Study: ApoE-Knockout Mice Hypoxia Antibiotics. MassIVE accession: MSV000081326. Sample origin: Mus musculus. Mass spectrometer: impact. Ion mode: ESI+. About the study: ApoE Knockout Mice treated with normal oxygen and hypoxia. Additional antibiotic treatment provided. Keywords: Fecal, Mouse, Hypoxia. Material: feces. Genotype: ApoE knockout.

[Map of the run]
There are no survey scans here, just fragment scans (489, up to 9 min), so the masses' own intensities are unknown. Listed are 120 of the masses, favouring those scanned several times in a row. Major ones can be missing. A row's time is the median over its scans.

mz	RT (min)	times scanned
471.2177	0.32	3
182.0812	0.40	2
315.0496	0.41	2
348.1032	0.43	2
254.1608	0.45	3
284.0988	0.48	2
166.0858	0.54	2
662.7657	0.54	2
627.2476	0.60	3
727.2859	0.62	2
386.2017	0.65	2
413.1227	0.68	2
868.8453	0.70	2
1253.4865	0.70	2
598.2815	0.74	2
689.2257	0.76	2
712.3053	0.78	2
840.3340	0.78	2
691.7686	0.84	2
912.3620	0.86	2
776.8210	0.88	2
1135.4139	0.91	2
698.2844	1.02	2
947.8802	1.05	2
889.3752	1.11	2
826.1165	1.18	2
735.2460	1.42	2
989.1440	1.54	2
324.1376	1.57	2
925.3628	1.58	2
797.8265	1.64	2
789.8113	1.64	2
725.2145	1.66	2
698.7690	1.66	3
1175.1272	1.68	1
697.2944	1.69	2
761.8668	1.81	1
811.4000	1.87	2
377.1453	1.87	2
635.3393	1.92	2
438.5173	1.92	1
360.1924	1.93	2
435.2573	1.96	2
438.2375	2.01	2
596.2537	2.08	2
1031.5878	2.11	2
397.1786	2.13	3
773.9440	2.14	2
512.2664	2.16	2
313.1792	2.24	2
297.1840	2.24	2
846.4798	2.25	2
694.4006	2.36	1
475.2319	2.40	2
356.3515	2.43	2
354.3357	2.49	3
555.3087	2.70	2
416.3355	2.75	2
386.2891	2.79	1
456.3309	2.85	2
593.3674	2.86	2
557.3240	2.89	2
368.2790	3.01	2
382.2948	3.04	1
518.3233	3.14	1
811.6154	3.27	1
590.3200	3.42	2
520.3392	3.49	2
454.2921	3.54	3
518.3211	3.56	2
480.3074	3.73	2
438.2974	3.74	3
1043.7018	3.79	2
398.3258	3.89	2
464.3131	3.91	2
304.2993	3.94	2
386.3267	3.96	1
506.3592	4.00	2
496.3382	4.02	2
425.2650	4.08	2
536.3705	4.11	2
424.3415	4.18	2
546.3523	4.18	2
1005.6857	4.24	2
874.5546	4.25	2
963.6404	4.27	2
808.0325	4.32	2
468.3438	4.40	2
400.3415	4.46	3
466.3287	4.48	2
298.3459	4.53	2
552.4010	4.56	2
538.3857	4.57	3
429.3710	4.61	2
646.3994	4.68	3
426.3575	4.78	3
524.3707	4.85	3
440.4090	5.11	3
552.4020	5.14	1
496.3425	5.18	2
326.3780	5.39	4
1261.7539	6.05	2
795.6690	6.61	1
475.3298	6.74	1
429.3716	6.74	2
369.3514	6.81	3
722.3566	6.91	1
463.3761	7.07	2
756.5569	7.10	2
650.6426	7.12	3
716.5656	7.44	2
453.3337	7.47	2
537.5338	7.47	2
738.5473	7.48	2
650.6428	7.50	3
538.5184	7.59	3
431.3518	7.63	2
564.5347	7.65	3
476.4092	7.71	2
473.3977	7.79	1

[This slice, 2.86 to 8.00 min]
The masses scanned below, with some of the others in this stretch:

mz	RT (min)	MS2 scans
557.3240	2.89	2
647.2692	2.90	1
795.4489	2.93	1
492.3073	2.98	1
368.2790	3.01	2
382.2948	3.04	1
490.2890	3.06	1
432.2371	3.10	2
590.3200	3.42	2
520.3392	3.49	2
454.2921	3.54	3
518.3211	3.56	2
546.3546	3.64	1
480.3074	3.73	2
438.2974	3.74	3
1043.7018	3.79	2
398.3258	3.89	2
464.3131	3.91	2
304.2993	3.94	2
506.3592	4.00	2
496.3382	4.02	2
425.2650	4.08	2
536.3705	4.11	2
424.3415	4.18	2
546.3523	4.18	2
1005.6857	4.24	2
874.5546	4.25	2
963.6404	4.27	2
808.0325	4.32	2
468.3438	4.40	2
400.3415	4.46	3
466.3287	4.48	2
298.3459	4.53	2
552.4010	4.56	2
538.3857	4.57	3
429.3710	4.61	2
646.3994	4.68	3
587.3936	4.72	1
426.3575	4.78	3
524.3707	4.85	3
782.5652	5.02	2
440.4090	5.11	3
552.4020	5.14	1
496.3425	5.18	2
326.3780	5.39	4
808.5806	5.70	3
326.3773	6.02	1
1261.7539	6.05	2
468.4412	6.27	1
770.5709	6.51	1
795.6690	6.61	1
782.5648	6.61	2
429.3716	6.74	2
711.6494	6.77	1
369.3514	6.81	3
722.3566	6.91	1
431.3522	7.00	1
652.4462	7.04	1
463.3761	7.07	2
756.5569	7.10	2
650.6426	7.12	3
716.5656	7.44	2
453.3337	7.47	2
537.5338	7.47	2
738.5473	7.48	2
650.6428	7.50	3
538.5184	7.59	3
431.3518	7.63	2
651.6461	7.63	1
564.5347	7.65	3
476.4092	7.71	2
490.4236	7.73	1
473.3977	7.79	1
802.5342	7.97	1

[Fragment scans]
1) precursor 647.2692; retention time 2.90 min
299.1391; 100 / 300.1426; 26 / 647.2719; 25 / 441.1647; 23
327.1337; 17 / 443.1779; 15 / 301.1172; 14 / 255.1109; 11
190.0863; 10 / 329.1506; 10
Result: Formula: undetermined. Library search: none.

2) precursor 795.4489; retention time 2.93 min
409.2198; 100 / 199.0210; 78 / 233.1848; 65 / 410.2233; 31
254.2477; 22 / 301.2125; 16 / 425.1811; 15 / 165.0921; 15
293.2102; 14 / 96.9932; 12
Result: Best ion formula, uncertain: C40H68NaO14+. A better scan would help confirm this.
Peak assignments:
199.0210 = C6H8NaO6+
293.2102 = C18H29O3+
301.2125 = C18H30NaO2+
425.1811 = C21H29O9+

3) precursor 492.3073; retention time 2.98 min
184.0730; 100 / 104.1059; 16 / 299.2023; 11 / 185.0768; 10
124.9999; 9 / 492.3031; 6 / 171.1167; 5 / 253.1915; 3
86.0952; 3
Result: Likely the lipid LPC 16:2 (C24H46NO7P, [M+H]+). A better scan would help confirm this.
Peak assignments:
104.1059 = C5H14NO+
124.9999 = C2H6O4P+
171.1167 = C13H15+
184.0730 = C5H15NO4P+
492.3031 = C24H47NO7P+ (precursor)

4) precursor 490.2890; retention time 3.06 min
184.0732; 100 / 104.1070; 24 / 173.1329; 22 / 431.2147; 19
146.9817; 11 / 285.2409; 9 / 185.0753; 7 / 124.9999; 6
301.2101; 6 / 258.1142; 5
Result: Tentatively the lipid PC 16:1 (C24H46NO8P, [M+H-H2O]+).
Peak assignments:
104.1070 = C5H14NO+
124.9999 = C2H6O4P+
173.1329 = C13H17+
184.0732 = C5H15NO4P+
285.2409 = C17H33O3+

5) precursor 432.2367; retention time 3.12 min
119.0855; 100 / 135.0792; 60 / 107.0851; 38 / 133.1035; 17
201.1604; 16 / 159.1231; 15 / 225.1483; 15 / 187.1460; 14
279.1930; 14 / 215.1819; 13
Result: Best ion formula, uncertain: C24H34NO6+.
Peak assignments:
107.0851 = C8H11+
119.0855 = C9H11+
135.0792 = C9H11O+
225.1483 = C13H21O3+
279.1930 = C17H27O3+

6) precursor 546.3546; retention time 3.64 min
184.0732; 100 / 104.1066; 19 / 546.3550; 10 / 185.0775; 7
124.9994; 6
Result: Likely the lipid LPC 20:3 (C28H52NO7P, [M+H]+).
Peak assignments:
104.1066 = C5H14NO+
124.9994 = C2H6O4P+
184.0732 = C5H15NO4P+
546.3550 = C28H53NO7P+ (precursor)

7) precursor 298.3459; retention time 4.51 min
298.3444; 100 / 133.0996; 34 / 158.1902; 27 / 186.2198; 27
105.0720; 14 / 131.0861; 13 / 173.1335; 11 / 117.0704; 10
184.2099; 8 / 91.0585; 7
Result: Composition C20H44N+; not identified further.

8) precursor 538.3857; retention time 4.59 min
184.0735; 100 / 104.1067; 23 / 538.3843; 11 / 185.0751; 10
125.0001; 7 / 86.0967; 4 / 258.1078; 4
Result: lysophosphatidylcholine; LPC 19:0; C27H56NO7P; [M+H]+.
Peak assignments:
86.0967 = C5H12N+
104.1067 = C5H14NO+
125.0001 = C2H6O4P+
184.0735 = C5H15NO4P+
258.1078 = C8H21NO6P+
538.3843 = C27H57NO7P+ (precursor)

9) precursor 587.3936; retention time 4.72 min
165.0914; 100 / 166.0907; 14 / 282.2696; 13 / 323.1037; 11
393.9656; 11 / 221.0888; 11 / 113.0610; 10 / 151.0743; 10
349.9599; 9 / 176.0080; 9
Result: Best ion formula, uncertain: C35H55O7+.
Peak assignments:
151.0743 = C9H11O2+
165.0914 = C10H13O2+

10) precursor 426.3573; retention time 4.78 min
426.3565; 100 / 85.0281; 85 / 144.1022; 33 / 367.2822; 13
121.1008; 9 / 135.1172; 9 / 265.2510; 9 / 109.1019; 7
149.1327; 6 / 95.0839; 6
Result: CAR 18:1, C25H47NO4, [M+H]+; acylcarnitine by its class-specific fragments. The chain is known only by its carbons and double bonds.
Peak assignments:
85.0281 = C4H5O2+
109.1019 = C8H13+
121.1008 = C9H13+
135.1172 = C10H15+
144.1022 = C7H14NO2+
149.1327 = C11H17+
265.2510 = C18H33O+
367.2822 = C22H39O4+ (loss of C3H9N)
426.3565 = C25H48NO4+ (precursor)

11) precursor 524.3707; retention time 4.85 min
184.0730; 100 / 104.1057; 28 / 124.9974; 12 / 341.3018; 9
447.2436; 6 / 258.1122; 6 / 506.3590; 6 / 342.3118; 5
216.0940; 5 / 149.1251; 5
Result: Level 3: LPC 18:0 | C26H54NO7P | [M+H]+. The spectrum gives chain length, not branching or attachment site.
Peak assignments:
104.1057 = C5H14NO+
184.0730 = C5H15NO4P+
506.3590 = C26H53NO6P+ (loss of H2O)

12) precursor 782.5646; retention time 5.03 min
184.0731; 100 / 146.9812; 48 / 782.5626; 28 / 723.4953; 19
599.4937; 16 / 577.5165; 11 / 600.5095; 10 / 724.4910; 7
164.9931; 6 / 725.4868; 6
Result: Composition C42H82NNaO8P+; not identified further. Likely class: Glycerophospholipids.
Peak assignments:
146.9812 = C2H5NaO4P+
723.4953 = C39H73NaO8P+ (loss of C3H9N)
724.4910 = C38H72NNaO8P+ (loss of C4H10)
782.5626 = C42H82NNaO8P+ (precursor)

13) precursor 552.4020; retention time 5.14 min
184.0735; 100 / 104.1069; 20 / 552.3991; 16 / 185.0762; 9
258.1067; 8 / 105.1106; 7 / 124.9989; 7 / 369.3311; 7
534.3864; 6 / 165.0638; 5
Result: Lipid: LPC 20:0 (C28H58NO7P, [M+H]+). The spectrum gives chain length, not branching or attachment site.
Peak assignments:
104.1069 = C5H14NO+
124.9989 = C2H6O4P+
184.0735 = C5H15NO4P+
552.3991 = C28H59NO7P+ (precursor)

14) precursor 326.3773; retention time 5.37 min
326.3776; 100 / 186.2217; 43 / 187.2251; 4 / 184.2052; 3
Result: Didecyl-dimethylammonium, CCCCCCCCCC[N+](C)(C)CCCCCCCCCC or a close isomer (C22H48N, [M]+). Likely class: Organonitrogen compounds.
Peak assignments:
184.2052 = C12H26N+
186.2217 = C12H28N+
326.3776 = C22H48N+ (precursor)
Chance of each structure for C22H48N [M]+:
Didecyl-dimethylammonium, CCCCCCCCCC[N+](C)(C)CCCCCCCCCC 48%
other 52%

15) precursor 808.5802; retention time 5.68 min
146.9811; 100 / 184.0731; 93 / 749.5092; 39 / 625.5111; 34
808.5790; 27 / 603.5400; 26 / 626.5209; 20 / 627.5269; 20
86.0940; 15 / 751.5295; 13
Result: Composition C46H83NO8P+; not identified further.

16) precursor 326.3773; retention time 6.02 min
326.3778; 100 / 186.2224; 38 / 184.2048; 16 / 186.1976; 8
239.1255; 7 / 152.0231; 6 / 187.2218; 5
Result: Composition C22H48N+; not identified further. A better scan would help confirm this.

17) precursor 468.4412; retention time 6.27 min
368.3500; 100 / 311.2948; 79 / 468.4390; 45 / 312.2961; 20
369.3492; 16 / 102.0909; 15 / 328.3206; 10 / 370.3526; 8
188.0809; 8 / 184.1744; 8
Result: Tentatively CCCCCCCCCCCCCCCCCC(=O)OCCN1C(C)(C)CC(O)CC1(C)C or a related isomer (C29H57NO3, [M+H]+). Likely class: Fatty Acyls.
Peak assignments:
102.0909 = C5H12NO+
311.2948 = C20H39O2+
328.3206 = C20H42NO2+
368.3500 = C23H46NO2+
369.3492 = C27H45+
468.4390 = C29H58NO3+ (precursor)
Chance of each structure for C29H57NO3 [M+H]+:
CCCCCCCCCCCCCCCCCC(=O)OCCN1C(C)(C)CC(O)CC1(C)C 36%
other 64%

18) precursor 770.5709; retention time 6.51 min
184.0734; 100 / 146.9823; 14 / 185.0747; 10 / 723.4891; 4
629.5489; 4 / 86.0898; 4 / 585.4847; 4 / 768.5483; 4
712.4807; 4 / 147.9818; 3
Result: Ion C43H81NO8P+, likely [M+H]+ of C43H80NO8P; structure open. Likely class: Glycerophospholipids.
Peak assignments:
184.0734 = C5H15NO4P+
629.5489 = C41H73O4+

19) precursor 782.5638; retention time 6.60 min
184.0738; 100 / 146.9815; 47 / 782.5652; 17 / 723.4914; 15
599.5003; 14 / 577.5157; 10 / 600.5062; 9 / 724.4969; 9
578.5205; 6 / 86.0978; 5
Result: Composition C42H82NNaO8P+; not identified further. Likely class: Glycerophospholipids.
Peak assignments:
146.9815 = C2H5NaO4P+
723.4914 = C39H73NaO8P+ (loss of C3H9N)
782.5652 = C42H82NNaO8P+ (precursor)

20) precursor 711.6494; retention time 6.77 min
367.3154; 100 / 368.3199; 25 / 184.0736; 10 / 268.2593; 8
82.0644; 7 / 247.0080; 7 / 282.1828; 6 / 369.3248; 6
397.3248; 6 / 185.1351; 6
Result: Best ion formula, uncertain: C42H88NaO6+. A better scan would help confirm this.
Peak assignments:
367.3154 = C21H44NaO3+

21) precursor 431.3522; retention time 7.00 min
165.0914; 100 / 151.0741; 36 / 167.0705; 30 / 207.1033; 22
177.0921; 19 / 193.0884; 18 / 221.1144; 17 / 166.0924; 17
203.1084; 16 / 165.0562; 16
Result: Best ion formula, uncertain: C28H47O3+.
Peak assignments:
151.0741 = C9H11O2+
165.0914 = C10H13O2+
167.0705 = C9H11O3+

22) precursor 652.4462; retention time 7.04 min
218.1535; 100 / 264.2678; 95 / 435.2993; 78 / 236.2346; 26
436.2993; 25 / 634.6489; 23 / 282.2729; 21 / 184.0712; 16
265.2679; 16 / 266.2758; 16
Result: Best ion formula, uncertain: C42H58N3O3+.
Peak assignments:
184.0712 = C7H10N3O3+
218.1535 = C14H20NO+
264.2678 = C18H34N+
435.2993 = C28H39N2O2+
436.2993 = C32H38N+

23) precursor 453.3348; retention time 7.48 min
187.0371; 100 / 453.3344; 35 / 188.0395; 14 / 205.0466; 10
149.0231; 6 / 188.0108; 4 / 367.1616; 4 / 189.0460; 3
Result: Best ion formula, uncertain: C28H46NaO3+.
Peak assignments:
149.0231 = C8H5O3+
187.0371 = C9H8NaO3+
453.3344 = C28H46NaO3+ (precursor)
Chance of each structure for C28H46O3 [M+Na]+:
Cc1c(O)cc2c(c1C=O)OC(C)(CCCC(C)CCCC(C)CCCC(C)C)CC2 11%
Cc1cc(O)c(C=O)c2c1OC(C)(CCCC(C)CCCC(C)CCCC(C)C)CC2 10%
CC(=O)c1c(O)ccc2c1OC(C)(CCCC(C)CCCC(C)CCCC(C)C)CC2 6%
CC(=O)c1cc2c(cc1O)OC(C)(CCCC(C)CCCC(C)CCCC(C)C)CC2 4%
other 69%

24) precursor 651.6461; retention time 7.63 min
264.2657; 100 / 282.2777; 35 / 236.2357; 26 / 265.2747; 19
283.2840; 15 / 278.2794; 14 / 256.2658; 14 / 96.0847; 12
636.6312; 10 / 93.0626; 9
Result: Best ion formula, uncertain: C42H84NO3+. What was isolated is the M+1 isotope of that ion.

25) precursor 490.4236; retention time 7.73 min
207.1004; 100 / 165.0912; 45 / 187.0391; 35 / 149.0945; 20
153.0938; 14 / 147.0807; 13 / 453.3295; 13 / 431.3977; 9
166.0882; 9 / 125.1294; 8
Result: Tentatively alpha-TOCHOPHERYL ACETATE, CC(=O)Oc1c(C)c(C)c2c(c1C)CCC(C)(CCCC(C)CCCC(C)CCCC(C)C)O2 or a related isomer (C31H52O3, [M+NH4]+). Likely class: Prenol lipids. A better scan would help confirm this.
Peak assignments:
147.0807 = C10H11O+
165.0912 = C10H13O2+
207.1004 = C12H15O3+
Chance of each structure for C31H52O3 [M+NH4]+:
alpha-TOCHOPHERYL ACETATE, CC(=O)Oc1c(C)c(C)c2c(c1C)CCC(C)(CCCC(C)CCCC(C)CCCC(C)C)O2 30%
other 70%

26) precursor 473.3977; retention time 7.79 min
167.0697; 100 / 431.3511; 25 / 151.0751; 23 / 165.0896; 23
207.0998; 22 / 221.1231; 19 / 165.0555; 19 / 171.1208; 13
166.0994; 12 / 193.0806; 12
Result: Best ion formula, uncertain: C31H53O3+.
Peak assignments:
151.0751 = C9H11O2+
165.0896 = C10H13O2+
166.0994 = C10H14O2+•
167.0697 = C9H11O3+
207.0998 = C12H15O3+
431.3511 = C28H47O3+ (loss of C3H6)
Chance of each structure for C31H52O3 [M+H]+:
alpha-TOCHOPHERYL ACETATE, CC(=O)Oc1c(C)c(C)c2c(c1C)CCC(C)(CCCC(C)CCCC(C)CCCC(C)C)O2 38%
CC(=O)Oc1c(C)c(C)c(O)c(CCC(C)=CCCC(C)CCCC(C)CCCC(C)C)c1C 6%
CC(=O)Oc1c(C)c(C)c(O)c(CC=C(C)CCCC(C)CCCC(C)CCCC(C)C)c1C (in silico) 4%
CC(=O)Oc1c(C)c(C)c2c(c1C)C(C)C(C)(CCCC(C)CCCC(C)CCCC(C)C)O2 3%
other 49%

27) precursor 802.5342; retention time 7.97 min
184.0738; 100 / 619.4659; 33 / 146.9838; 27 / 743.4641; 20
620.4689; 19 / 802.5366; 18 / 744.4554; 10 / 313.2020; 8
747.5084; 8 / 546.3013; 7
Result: Best ion formula, uncertain: C46H77NO8P+. Likely class: Glycerophospholipids.
Peak assignments:
146.9838 = C4H4O4P+
184.0738 = C5H15NO4P+
313.2020 = C17H29O5+
743.4641 = C43H68O8P+ (loss of C3H9N)
744.4554 = C42H67NO8P+ (loss of C4H10)
802.5366 = C46H77NO8P+ (precursor)

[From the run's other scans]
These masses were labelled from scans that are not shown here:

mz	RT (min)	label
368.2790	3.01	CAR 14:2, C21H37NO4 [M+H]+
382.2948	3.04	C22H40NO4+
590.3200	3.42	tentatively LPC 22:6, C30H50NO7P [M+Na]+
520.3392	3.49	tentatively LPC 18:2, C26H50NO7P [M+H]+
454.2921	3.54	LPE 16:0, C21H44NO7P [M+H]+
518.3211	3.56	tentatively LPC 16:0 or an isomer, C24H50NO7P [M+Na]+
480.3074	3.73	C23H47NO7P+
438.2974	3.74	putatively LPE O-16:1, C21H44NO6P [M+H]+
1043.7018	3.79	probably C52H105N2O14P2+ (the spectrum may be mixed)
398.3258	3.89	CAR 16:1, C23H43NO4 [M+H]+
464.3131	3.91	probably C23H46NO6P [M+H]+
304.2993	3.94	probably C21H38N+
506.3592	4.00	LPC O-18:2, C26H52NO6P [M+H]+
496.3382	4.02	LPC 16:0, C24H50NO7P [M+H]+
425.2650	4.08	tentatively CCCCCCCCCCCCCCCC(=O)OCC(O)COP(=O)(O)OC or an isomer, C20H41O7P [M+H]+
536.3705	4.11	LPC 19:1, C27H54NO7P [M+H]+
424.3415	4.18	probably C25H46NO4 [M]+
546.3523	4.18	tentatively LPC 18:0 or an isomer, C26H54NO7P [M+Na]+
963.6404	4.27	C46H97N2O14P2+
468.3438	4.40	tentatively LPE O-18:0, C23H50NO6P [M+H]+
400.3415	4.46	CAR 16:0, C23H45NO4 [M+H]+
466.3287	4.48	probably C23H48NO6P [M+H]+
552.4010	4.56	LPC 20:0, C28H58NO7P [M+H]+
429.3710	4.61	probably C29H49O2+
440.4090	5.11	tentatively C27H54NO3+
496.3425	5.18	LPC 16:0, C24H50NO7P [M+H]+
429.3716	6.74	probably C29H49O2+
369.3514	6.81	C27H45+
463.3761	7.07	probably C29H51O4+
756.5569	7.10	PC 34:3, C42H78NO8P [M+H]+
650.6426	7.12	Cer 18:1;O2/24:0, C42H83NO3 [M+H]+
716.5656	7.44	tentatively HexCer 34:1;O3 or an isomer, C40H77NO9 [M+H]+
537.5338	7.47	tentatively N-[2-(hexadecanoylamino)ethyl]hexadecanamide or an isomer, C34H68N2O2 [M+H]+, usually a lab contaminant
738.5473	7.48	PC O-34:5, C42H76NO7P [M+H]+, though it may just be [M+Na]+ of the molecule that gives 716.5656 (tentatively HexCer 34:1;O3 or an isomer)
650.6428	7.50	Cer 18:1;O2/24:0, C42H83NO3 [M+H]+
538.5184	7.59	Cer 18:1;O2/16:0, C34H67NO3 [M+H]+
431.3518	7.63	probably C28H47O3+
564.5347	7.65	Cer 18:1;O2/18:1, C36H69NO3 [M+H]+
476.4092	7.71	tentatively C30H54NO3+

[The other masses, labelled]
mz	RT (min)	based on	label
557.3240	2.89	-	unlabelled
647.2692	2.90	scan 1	unlabelled
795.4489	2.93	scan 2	tentatively C40H68NaO14+
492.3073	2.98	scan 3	likely LPC 16:2, C24H46NO7P [M+H]+
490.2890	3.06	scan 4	tentatively PC 16:1, C24H46NO8P [M+H-H2O]+
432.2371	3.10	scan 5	tentatively C24H34NO6+
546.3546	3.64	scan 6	likely LPC 20:3, C28H52NO7P [M+H]+
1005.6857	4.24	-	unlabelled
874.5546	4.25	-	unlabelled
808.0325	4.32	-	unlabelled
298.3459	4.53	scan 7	probably C20H44N+
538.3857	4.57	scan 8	LPC 19:0, C27H56NO7P [M+H]+
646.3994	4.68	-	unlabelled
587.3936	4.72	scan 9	tentatively C35H55O7+
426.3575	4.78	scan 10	CAR 18:1, C25H47NO4 [M+H]+
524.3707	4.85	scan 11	LPC 18:0, C26H54NO7P [M+H]+
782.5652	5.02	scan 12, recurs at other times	C42H82NNaO8P+ (perhaps background, or a peak's tail)
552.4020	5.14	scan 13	LPC 20:0, C28H58NO7P [M+H]+
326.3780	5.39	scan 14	Didecyl-dimethylammonium or an isomer, C22H48N [M]+, usually a lab contaminant
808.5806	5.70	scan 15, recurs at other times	probably C46H83NO8P+ (perhaps background, or a peak's tail)
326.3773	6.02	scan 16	probably C22H48N+
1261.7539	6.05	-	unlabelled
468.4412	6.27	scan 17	tentatively CCCCCCCCCCCCCCCCCC(=O)OCCN1C(C)(C)CC(O)CC1(C)C or an isomer, C29H57NO3 [M+H]+, usually a lab contaminant
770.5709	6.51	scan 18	probably C43H80NO8P [M+H]+
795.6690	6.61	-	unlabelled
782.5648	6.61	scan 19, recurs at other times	C42H82NNaO8P+ (perhaps background, or a peak's tail)
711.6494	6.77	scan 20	tentatively C42H88NaO6+
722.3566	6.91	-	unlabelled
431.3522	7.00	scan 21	tentatively C28H47O3+
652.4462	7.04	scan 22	tentatively C42H58N3O3+
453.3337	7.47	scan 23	tentatively C28H46NaO3+
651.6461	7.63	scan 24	perhaps an isotope peak of C42H84NO3+
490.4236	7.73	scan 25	tentatively alpha-TOCHOPHERYL ACETATE or an isomer, C31H52O3 [M+NH4]+
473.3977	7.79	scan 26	tentatively C31H53O3+
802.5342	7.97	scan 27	tentatively C46H77NO8P+